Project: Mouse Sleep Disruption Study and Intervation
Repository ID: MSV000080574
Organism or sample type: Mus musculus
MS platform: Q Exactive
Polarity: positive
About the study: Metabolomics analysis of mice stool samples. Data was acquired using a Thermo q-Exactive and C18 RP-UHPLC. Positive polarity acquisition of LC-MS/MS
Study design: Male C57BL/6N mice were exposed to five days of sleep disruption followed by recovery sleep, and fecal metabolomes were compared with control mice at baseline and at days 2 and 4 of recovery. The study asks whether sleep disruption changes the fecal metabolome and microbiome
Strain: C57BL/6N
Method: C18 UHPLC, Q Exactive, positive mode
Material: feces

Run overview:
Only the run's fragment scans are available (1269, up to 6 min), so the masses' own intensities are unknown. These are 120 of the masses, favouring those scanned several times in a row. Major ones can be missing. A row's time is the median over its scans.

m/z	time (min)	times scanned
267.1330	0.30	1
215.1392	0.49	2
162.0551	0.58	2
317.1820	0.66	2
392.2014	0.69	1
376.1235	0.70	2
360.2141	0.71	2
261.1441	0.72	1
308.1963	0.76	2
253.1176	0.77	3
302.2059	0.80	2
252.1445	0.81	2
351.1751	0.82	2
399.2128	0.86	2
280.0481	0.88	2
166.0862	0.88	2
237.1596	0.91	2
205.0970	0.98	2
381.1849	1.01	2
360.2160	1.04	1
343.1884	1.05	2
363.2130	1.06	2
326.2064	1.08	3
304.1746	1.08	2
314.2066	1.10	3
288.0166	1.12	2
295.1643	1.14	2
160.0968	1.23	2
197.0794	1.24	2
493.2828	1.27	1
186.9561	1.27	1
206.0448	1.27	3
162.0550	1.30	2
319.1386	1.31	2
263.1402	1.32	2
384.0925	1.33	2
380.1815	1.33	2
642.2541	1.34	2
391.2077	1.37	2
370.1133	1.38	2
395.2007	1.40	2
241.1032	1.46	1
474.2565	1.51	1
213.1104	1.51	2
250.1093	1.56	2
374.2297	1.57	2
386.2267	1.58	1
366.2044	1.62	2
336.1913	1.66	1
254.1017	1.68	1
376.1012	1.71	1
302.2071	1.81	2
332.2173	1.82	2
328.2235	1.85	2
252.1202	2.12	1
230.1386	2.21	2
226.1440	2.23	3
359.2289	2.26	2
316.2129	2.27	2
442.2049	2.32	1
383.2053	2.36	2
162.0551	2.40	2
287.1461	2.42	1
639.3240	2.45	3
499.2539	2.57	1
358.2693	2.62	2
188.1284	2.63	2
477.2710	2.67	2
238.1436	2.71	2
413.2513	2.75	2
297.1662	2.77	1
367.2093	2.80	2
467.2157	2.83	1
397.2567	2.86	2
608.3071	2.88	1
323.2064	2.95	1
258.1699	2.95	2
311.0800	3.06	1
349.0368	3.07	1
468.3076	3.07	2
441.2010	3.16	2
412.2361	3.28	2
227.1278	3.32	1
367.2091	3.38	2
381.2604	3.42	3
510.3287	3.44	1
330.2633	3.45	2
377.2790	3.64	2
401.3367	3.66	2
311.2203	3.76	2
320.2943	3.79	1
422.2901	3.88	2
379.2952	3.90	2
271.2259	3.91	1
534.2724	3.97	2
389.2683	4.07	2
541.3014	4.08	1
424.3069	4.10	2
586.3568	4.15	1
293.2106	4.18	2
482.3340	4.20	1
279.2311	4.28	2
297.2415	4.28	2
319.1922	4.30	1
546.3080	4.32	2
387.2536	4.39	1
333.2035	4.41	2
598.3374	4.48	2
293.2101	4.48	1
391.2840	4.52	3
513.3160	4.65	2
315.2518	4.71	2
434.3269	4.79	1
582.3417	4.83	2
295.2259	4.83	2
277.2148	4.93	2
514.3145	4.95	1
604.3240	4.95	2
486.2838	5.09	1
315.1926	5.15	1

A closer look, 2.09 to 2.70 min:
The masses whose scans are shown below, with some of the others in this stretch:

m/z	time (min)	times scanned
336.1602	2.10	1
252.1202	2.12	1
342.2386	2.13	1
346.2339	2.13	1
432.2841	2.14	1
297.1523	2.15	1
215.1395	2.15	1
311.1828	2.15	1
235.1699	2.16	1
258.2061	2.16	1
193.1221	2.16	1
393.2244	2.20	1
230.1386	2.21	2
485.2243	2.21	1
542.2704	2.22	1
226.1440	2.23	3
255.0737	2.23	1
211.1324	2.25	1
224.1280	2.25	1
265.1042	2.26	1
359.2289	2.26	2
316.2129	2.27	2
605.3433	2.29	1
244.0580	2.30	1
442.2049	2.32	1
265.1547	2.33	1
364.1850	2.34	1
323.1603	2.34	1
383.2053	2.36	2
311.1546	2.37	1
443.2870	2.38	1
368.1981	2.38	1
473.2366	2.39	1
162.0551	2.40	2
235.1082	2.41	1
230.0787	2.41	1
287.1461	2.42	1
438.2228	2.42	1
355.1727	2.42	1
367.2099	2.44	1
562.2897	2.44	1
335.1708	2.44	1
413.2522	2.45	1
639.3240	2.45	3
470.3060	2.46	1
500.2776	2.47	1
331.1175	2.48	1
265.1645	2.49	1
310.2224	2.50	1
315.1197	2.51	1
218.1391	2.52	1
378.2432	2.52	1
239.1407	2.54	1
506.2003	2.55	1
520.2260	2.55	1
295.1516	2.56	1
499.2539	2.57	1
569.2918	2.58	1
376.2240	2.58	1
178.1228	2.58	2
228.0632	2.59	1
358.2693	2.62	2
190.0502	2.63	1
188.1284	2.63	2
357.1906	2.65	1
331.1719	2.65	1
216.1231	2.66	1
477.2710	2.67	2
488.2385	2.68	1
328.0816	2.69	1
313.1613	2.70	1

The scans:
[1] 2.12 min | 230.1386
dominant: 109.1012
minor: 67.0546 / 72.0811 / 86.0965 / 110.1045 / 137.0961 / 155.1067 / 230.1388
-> Likely formula C11H19NO4 ([M+H]+, ion C11H20NO4+).
Peak formulas, by exact mass:
230.1388 precursor
155.1067 C9H15O2+ loss of C2H5NO2
137.0961 C9H13O+ loss of C2H7NO3
109.1012 C8H13+ loss of C3H7NO4
86.0965 C5H12N+ loss of C6H8O4
72.0811 C4H10N+ loss of C7H10O4
67.0546 C5H7+ loss of C6H13NO4

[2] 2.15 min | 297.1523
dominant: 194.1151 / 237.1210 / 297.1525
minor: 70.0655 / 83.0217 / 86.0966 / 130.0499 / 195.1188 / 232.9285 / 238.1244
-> Small ions: 130.0499 C5H8NO3+, 86.0966 C5H12N+, 70.0655 C4H8N+.

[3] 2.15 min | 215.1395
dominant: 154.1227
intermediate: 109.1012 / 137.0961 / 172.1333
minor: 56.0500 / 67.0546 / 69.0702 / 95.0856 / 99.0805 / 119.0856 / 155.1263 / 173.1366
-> Ion formula C10H19N2O3+; adduct and structure open.
Peak formulas, by exact mass:
172.1333 C9H18NO2+ loss of HNCO
154.1227 C9H16NO+ loss of CH3NO2
137.0961 C9H13O+ loss of CH6N2O2
119.0856 C9H11+
109.1012 C8H13+ loss of C2H6N2O3
99.0805 C6H11O+ loss of C4H8N2O2
95.0856 C7H11+ loss of C3H8N2O3
69.0702 C5H9+ loss of C5H10N2O3
67.0546 C5H7+ loss of C5H12N2O3
56.0500 C3H6N+ loss of C7H13NO3

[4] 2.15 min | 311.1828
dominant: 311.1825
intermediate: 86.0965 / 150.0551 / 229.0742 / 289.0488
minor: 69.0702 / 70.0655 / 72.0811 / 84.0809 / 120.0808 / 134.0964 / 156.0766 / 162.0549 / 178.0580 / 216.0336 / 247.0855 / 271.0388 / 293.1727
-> Mass differences fit H2O to 293.1727. Small ions: 134.0964 C9H12N+, 120.0808 C8H10N+, 86.0965 C5H12N+, 84.0809 C5H10N+, 72.0811 C4H10N+, 70.0655 C4H8N+, 69.0702 C5H9+.

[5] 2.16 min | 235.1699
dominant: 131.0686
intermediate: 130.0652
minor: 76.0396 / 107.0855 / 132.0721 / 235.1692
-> Ion formula C15H23O2+; adduct and structure open. A better scan would help confirm this. Some main peaks are unassigned, so the spectrum may be mixed.

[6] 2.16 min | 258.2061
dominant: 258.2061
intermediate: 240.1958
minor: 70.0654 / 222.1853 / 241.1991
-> Likely formula C14H27NO3 ([M+H]+, ion C14H28NO3+).
Chance of each structure for C14H27NO3 [M+H]+:
CC1NC(CCCCCCCC(=O)O)CCC1O 21%
something else 79%
Peak formulas, by exact mass:
258.2061 precursor
240.1958 C14H26NO2+ loss of H2O
222.1853 C14H24NO+ loss of 2 H2O
70.0654 C4H8N+ loss of C10H20O3

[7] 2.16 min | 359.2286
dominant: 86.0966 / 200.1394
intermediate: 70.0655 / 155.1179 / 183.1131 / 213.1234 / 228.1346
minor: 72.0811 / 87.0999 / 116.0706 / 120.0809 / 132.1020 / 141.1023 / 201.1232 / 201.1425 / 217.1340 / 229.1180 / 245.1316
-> Tentatively Asn-Leu-Ile, CCC(C)C(NC(=O)C(CC(C)C)NC(=O)C(N)CC(N)=O)C(=O)O or a related isomer (C16H30N4O5, [M+H]+).
Peak formulas, by exact mass:
229.1180 C10H17N2O4+ loss of C6H14N2O
228.1346 C10H18N3O3+ loss of C6H13NO2
217.1340 C13H17N2O+
213.1234 C10H17N2O3+ loss of C6H14N2O2
201.1232 C9H17N2O3+ loss of C7H14N2O2
200.1394 C9H18N3O2+ loss of C7H13NO3
183.1131 C9H15N2O2+ loss of C7H16N2O3
155.1179 C8H15N2O+
141.1023 C7H13N2O+
132.1020 C6H14NO2+
120.0809 C8H10N+
116.0706 C5H10NO2+
86.0966 C5H12N+
72.0811 C4H10N+
70.0655 C4H8N+

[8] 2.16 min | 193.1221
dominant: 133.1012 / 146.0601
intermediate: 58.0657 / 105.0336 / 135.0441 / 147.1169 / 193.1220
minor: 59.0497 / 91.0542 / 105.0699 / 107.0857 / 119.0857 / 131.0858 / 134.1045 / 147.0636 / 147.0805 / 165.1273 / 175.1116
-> Ion formula C12H17O2+; adduct and structure open.
Peak formulas, by exact mass:
193.1220 precursor
175.1116 C12H15O+ loss of H2O
165.1273 C11H17O+ loss of CO
147.1169 C11H15+ loss of CH2O2
147.0805 C10H11O+ loss of C2H6O
135.0441 C8H7O2+ loss of C4H10
133.1012 C10H13+ loss of C2H4O2
131.0858 C10H11+ loss of C2H6O2
119.0857 C9H11+ loss of C3H6O2
107.0857 C8H11+ loss of C4H6O2
105.0699 C8H9+ loss of C4H8O2
105.0336 C7H5O+ loss of C5H12O
91.0542 C7H7+ loss of C5H10O2
59.0497 C3H7O+ loss of C9H10O

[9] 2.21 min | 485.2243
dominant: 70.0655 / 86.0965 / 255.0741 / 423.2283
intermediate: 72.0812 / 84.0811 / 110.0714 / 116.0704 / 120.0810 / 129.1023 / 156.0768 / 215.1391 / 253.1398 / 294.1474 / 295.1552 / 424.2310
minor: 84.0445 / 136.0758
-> Ranked ion formulas (unconfirmed): C24H34N2NaO7+ 0.21. Small ions: 120.0810 C8H10N+, 116.0704 C5H10NO2+, 86.0965 C5H12N+, 84.0811 C5H10N+, 84.0445 C4H6NO+, 72.0812 C4H10N+, 70.0655 C4H8N+.

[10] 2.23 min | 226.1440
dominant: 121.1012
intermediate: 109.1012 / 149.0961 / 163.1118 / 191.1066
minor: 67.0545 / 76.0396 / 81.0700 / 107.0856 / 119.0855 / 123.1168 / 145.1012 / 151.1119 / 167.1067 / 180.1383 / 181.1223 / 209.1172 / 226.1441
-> Ion formula C12H20NO3+; adduct and structure open.
Chance of each structure for C12H19NO3 [M+H]+:
2-(3,7-dimethylocta-2,6-dienoylamino)acetic acid, CC(C)=CCCC(C)=CC(=O)NCC(=O)O (in silico) 12%
(2-amino-2-oxoethyl) 3,7-dimethylocta-2,6-dienoate, CC(C)=CCCC(C)=CC(=O)OCC(N)=O 3%
2-(2-aminoacetyl)-3,7-dimethylocta-2,6-dienoic acid, CC(C)=CCCC(C)=C(C(=O)O)C(=O)CN 3%
something else 82%
Peak formulas, by exact mass:
226.1441 precursor
209.1172 C12H17O3+ loss of NH3
191.1066 C12H15O2+ loss of H2O + NH3
181.1223 C11H17O2+ loss of CH3NO
180.1383 C11H18NO+ loss of CH2O2
167.1067 C10H15O2+ loss of C2H5NO
163.1118 C11H15O+ loss of CH5NO2
151.1119 C10H15O+ loss of C2H5NO2
149.0961 C10H13O+ loss of C2H7NO2
145.1012 C11H13+
123.1168 C9H15+ loss of C3H5NO3
121.1012 C9H13+ loss of C3H7NO3
119.0855 C9H11+ loss of C3H9NO3
109.1012 C8H13+ loss of C4H7NO3
107.0856 C8H11+ loss of C4H9NO3
81.0700 C6H9+ loss of C6H11NO3
76.0396 C2H6NO2+ loss of C10H14O
67.0545 C5H7+ loss of C7H13NO3

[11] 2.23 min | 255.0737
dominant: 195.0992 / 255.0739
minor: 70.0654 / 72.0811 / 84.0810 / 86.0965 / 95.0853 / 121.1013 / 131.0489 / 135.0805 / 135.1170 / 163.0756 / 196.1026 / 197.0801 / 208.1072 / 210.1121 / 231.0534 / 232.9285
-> Small ions: 86.0965 C5H12N+, 84.0810 C5H10N+, 72.0811 C4H10N+, 70.0654 C4H8N+.

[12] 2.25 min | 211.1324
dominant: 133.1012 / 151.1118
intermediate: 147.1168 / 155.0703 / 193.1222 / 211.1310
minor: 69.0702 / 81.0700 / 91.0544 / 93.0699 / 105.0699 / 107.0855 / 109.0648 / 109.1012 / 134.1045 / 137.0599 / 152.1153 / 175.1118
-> [M+H]+, C12H18O3, CCC=CCC1C(=O)CCC1CC(=O)O, Jasmonic acid [level 2].
Peak formulas, by exact mass:
211.1310 precursor
193.1222 C12H17O2+ loss of H2O
175.1118 C12H15O+ loss of 2 H2O
155.0703 C8H11O3+ (piece *CC1C(=O)CCC1CC(=O)O)
151.1118 C10H15O+ (piece *C1CCC(=O)C1CC=CCC)
147.1168 C11H15+ loss of CH2O2 + H2O
137.0599 C8H9O2+ loss of C4H10O
133.1012 C10H13+ loss of C2H6O3
109.1012 C8H13+ loss of C4H6O3
109.0648 C7H9O+ loss of C5H10O2
107.0855 C8H11+ loss of C4H8O3
105.0699 C8H9+ loss of C4H10O3
93.0699 C7H9+ loss of C5H10O3
91.0544 C7H7+ loss of C5H12O3
81.0700 C6H9+ loss of C6H10O3
69.0702 C5H9+ (piece *CC=CCC)

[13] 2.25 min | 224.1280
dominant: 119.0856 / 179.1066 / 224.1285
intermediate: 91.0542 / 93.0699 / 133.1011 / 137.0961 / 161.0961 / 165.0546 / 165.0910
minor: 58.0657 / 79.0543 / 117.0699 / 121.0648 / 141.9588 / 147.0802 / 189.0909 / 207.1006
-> Ion formula C12H18NO3+; adduct and structure open.
Peak formulas, by exact mass:
224.1285 precursor
207.1006 C12H15O3+ loss of NH3
189.0909 C12H13O2+ loss of H2O + NH3
179.1066 C11H15O2+ loss of CH3NO
165.0910 C10H13O2+ loss of C2H5NO
165.0546 C9H9O3+ loss of C3H9N
161.0961 C11H13O+ loss of CH5NO2
147.0802 C10H11O+ loss of C2H7NO2
137.0961 C9H13O+ loss of C3H5NO2
133.1011 C10H13+ loss of C2H5NO3
121.0648 C8H9O+ loss of C4H9NO2
119.0856 C9H11+ loss of C3H7NO3
117.0699 C9H9+ loss of C3H9NO3
93.0699 C7H9+ loss of C5H9NO3
91.0542 C7H7+ loss of C5H11NO3
79.0543 C6H7+ loss of C6H11NO3
58.0657 C3H8N+ loss of C9H10O3

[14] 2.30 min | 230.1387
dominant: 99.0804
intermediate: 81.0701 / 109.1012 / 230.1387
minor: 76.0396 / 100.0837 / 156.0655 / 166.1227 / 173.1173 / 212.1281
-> Ion formula C11H20NO4+; adduct and structure open.
Peak formulas, by exact mass:
230.1387 precursor
212.1281 C11H18NO3+ loss of H2O
173.1173 C9H17O3+ loss of C2H3NO
166.1227 C10H16NO+ loss of CH2O2 + H2O
156.0655 C7H10NO3+ loss of C4H10O
109.1012 C8H13+ loss of C3H7NO4
99.0804 C6H11O+ loss of C5H9NO3
81.0701 C6H9+ loss of C5H11NO4
76.0396 C2H6NO2+ loss of C9H14O2

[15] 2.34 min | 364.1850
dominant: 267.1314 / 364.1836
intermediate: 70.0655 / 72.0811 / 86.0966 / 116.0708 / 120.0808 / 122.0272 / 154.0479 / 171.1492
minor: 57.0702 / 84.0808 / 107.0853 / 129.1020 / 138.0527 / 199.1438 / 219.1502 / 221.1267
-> Small ions: 120.0808 C8H10N+, 116.0708 C5H10NO2+, 107.0853 C8H11+, 86.0966 C5H12N+, 84.0808 C5H10N+, 72.0811 C4H10N+, 70.0655 C4H8N+, 57.0702 C4H9+.

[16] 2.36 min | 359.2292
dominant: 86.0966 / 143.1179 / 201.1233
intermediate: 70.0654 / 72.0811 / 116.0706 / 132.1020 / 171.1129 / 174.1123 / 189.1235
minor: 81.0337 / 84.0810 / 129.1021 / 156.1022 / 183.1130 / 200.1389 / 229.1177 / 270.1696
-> Likely formula C16H30N4O5 ([M+H]+, ion C16H31N4O5+).
Peak formulas, by exact mass:
270.1696 C14H24NO4+ loss of C2H7N3O
229.1177 C10H17N2O4+ loss of C6H14N2O
201.1233 C9H17N2O3+ loss of C7H14N2O2
200.1389 C9H18N3O2+ loss of C7H13NO3
189.1235 C8H17N2O3+ loss of C8H14N2O2
183.1130 C9H15N2O2+ loss of C7H16N2O3
174.1123 C8H16NO3+ loss of C8H15N3O2
171.1129 C8H15N2O2+ loss of C8H16N2O3
156.1022 C8H14NO2+
143.1179 C7H15N2O+
132.1020 C6H14NO2+
129.1021 C6H13N2O+
116.0706 C5H10NO2+
86.0966 C5H12N+
84.0810 C5H10N+
81.0337 C5H5O+
72.0811 C4H10N+
70.0654 C4H8N+

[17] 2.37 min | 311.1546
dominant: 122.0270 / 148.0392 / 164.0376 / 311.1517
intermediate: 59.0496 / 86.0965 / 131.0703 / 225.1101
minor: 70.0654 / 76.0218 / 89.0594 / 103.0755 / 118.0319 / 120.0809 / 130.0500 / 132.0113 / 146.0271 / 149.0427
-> Small ions: 130.0500 C5H8NO3+, 120.0809 C8H10N+, 89.0594 C4H9O2+, 86.0965 C5H12N+, 70.0654 C4H8N+, 59.0496 C3H7O+.

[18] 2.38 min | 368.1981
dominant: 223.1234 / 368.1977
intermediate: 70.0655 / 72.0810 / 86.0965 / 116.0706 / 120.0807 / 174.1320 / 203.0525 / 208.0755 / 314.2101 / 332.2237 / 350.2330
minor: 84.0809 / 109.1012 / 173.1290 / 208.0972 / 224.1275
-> Small ions: 120.0807 C8H10N+, 116.0706 C5H10NO2+, 109.1012 C8H13+, 86.0965 C5H12N+, 84.0809 C5H10N+, 72.0810 C4H10N+, 70.0655 C4H8N+.

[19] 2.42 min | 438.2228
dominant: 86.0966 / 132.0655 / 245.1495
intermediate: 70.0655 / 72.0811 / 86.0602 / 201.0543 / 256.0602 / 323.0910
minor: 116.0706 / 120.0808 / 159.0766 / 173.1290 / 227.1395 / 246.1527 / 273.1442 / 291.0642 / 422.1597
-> Small ions: 132.0655 C5H10NO3+, 120.0808 C8H10N+, 116.0706 C5H10NO2+, 86.0966 C5H12N+, 86.0602 C4H8NO+, 72.0811 C4H10N+, 70.0655 C4H8N+.

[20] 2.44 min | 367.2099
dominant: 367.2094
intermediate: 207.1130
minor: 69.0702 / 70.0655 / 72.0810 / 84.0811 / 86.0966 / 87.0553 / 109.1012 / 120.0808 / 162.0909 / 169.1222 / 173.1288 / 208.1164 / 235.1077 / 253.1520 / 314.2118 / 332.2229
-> Small ions: 120.0808 C8H10N+, 109.1012 C8H13+, 87.0553 C3H7N2O+, 86.0966 C5H12N+, 84.0811 C5H10N+, 72.0810 C4H10N+, 70.0655 C4H8N+, 69.0702 C5H9+.

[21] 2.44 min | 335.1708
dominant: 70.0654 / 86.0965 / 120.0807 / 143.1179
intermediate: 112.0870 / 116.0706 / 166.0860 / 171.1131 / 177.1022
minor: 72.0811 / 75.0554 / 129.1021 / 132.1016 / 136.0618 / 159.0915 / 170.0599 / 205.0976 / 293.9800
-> Ranked ion formulas (unconfirmed): C16H23N4O4+ 0.22. Small ions: 159.0915 C10H11N2+, 120.0807 C8H10N+, 116.0706 C5H10NO2+, 86.0965 C5H12N+, 75.0554 C2H7N2O+, 72.0811 C4H10N+, 70.0654 C4H8N+.

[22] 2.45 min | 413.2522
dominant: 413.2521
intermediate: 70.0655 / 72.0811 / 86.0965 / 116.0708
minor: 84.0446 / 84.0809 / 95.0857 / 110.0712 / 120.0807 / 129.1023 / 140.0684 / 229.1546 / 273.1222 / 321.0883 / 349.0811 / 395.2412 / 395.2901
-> Small ions: 120.0807 C8H10N+, 116.0708 C5H10NO2+, 95.0857 C7H11+, 86.0965 C5H12N+, 84.0809 C5H10N+, 84.0446 C4H6NO+, 72.0811 C4H10N+, 70.0655 C4H8N+.

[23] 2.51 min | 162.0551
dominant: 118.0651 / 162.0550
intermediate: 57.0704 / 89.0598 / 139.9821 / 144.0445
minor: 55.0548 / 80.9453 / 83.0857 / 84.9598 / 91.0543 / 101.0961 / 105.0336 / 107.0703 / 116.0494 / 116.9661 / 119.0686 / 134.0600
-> Likely formula C9H7NO2 ([M+H]+, ion C9H8NO2+).
Peak formulas, by exact mass:
162.0550 precursor
144.0445 C9H6NO+ loss of H2O
134.0600 C8H8NO+ loss of CO
118.0651 C8H8N+ loss of CO2
116.0494 C8H6N+ loss of CH2O2
105.0336 C7H5O+ loss of C2H3NO
91.0543 C7H7+ loss of C2HNO2

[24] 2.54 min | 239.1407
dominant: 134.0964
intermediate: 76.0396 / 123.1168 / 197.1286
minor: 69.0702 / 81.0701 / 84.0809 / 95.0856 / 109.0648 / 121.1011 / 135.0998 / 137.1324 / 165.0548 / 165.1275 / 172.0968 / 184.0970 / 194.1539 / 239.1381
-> Likely formula C12H18N2O3 ([M+H]+, ion C12H19N2O3+). Class: Carboxylic acids and derivatives. A better scan would help confirm this.
Chance of each structure for C12H18N2O3 [M+H]+:
CC(=O)NC(CCCCn1cccc1)C(=O)O (in silico) 16%
something else 84%
Peak formulas, by exact mass:
239.1381 precursor
197.1286 C10H17N2O2+ loss of C2H2O
184.0970 C9H14NO3+ loss of C3H5N
172.0968 C8H14NO3+ loss of C4H5N
165.1275 C11H17O+ loss of CH2N2O2
165.0548 C9H9O3+ loss of C3H10N2
137.1324 C10H17+ loss of C2H2N2O3
134.0964 C9H12N+ loss of C3H7NO3
123.1168 C9H15+ loss of C3H4N2O3
121.1011 C9H13+ loss of C3H6N2O3
109.0648 C7H9O+ loss of C5H10N2O2
95.0856 C7H11+ loss of C5H8N2O3
84.0809 C5H10N+ loss of C7H9NO3
81.0701 C6H9+ loss of C6H10N2O3
76.0396 C2H6NO2+ loss of C10H13NO
69.0702 C5H9+ loss of C7H10N2O3

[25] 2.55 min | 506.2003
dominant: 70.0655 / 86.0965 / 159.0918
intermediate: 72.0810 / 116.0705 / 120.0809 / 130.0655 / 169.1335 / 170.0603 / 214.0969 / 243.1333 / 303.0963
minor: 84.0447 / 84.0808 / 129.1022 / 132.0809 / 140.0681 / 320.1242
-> Small ions: 132.0809 C9H10N+, 130.0655 C9H8N+, 120.0809 C8H10N+, 116.0705 C5H10NO2+, 86.0965 C5H12N+, 84.0808 C5H10N+, 84.0447 C4H6NO+, 72.0810 C4H10N+, 70.0655 C4H8N+.

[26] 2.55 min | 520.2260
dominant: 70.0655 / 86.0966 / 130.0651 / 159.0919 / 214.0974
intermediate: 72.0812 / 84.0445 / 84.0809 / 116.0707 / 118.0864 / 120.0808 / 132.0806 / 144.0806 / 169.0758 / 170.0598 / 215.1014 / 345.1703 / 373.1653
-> Small ions: 144.0806 C10H10N+, 132.0806 C9H10N+, 130.0651 C9H8N+, 120.0808 C8H10N+, 118.0864 C5H12NO2+, 116.0707 C5H10NO2+, 86.0966 C5H12N+, 84.0809 C5H10N+, 84.0445 C4H6NO+, 72.0812 C4H10N+, 70.0655 C4H8N+.

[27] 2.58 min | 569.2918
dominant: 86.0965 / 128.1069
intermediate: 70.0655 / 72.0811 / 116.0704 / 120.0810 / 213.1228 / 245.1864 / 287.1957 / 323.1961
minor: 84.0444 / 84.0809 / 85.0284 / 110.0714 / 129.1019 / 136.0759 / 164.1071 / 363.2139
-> Mass differences fit C12H20O10 to 245.1864. Small ions: 120.0810 C8H10N+, 116.0704 C5H10NO2+, 86.0965 C5H12N+, 85.0284 C4H5O2+, 84.0809 C5H10N+, 84.0444 C4H6NO+, 72.0811 C4H10N+, 70.0655 C4H8N+.

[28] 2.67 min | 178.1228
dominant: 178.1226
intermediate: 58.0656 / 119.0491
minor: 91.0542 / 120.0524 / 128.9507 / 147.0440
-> Ion formula C11H16NO+; adduct and structure open.
Chance of each structure for C11H16NO [M]+:
(3-formylphenyl)methyl-trimethylazanium, C[N+](C)(C)Cc1cccc(C=O)c1 34%
(2-formylphenyl)methyl-trimethylazanium, C[N+](C)(C)Cc1ccccc1C=O 27%
trimethyl(phenacyl)azanium, C[N+](C)(C)CC(=O)c1ccccc1 16%
(4-formylphenyl)methyl-trimethylazanium, C[N+](C)(C)Cc1ccc(C=O)cc1 4%
something else 19%
Peak formulas, by exact mass:
178.1226 precursor
119.0491 C8H7O+ loss of C3H9N
91.0542 C7H7+ loss of C4H9NO
58.0656 C3H8N+ loss of C8H8O

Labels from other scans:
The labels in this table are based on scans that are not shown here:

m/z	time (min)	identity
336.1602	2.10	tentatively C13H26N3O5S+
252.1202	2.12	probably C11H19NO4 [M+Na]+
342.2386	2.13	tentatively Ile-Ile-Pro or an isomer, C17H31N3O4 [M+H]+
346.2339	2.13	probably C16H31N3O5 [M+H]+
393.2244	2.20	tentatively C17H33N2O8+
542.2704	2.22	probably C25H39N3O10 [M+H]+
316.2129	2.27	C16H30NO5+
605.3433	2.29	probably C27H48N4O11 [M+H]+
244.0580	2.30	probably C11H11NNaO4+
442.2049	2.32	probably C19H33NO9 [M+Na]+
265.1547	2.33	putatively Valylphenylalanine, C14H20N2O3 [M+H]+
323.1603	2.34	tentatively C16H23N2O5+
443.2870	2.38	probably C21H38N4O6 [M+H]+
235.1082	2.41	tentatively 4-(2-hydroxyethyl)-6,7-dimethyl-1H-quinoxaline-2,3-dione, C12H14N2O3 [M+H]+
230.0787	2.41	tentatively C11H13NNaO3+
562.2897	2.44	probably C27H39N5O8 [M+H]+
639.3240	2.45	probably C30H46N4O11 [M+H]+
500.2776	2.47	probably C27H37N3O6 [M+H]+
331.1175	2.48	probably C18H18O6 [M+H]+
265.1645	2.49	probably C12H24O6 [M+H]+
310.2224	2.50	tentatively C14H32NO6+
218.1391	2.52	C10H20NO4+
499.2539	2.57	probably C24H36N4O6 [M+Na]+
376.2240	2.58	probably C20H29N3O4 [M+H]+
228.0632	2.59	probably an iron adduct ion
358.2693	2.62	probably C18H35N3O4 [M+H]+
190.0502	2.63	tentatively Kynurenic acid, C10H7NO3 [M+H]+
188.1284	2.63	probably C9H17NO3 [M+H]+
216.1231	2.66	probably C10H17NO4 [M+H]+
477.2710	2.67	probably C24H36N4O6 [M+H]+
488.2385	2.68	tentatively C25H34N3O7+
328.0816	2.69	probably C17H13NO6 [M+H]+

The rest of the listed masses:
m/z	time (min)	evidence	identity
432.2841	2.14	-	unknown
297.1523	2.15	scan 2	unknown
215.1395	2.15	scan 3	C10H19N2O3+
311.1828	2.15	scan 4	unknown
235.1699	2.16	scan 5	probably C15H23O2+ (the spectrum may be mixed)
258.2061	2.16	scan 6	probably C14H27NO3 [M+H]+
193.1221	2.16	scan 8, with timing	probably [M+H-H2O]+ of the molecule that gives 211.1324 (putatively Jasmonic acid)
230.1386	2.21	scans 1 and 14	probably C11H19NO4 [M+H]+
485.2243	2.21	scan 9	unknown
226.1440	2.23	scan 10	C12H20NO3+
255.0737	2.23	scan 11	unknown
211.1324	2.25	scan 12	putatively Jasmonic acid, C12H18O3 [M+H]+
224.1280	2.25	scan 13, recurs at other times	C12H18NO3+ (perhaps background, or a peak's tail)
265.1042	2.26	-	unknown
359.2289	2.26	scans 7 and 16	tentatively Asn-Leu-Ile or an isomer, C16H30N4O5 [M+H]+
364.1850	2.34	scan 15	unknown
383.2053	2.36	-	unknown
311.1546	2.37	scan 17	unknown
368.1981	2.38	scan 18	unknown
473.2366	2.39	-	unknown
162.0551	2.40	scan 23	probably C9H7NO2 [M+H]+
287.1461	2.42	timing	probably [M+Na]+ of the molecule that gives 265.1645 (C12H24O6)
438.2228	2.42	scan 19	unknown
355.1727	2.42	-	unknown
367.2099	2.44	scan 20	unknown
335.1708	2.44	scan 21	unknown
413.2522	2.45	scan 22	unknown
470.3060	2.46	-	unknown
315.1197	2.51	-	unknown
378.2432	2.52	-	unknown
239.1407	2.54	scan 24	probably C12H18N2O3 [M+H]+
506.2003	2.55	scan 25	unknown
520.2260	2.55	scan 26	unknown
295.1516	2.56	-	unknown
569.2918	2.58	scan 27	unknown
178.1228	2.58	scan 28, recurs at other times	C11H16NO+ (perhaps background, or a peak's tail)
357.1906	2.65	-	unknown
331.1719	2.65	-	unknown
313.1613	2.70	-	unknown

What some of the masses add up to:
- At 2.25 min, 2 masses probably come from one molecule, putatively Jasmonic acid (C12H18O3): 211.1324 [M+H]+ and 193.1221 [M+H-H2O]+.
- At 2.49 min, 2 masses probably come from one molecule, C12H24O6: 265.1645 [M+H]+ and 287.1461 [M+Na]+.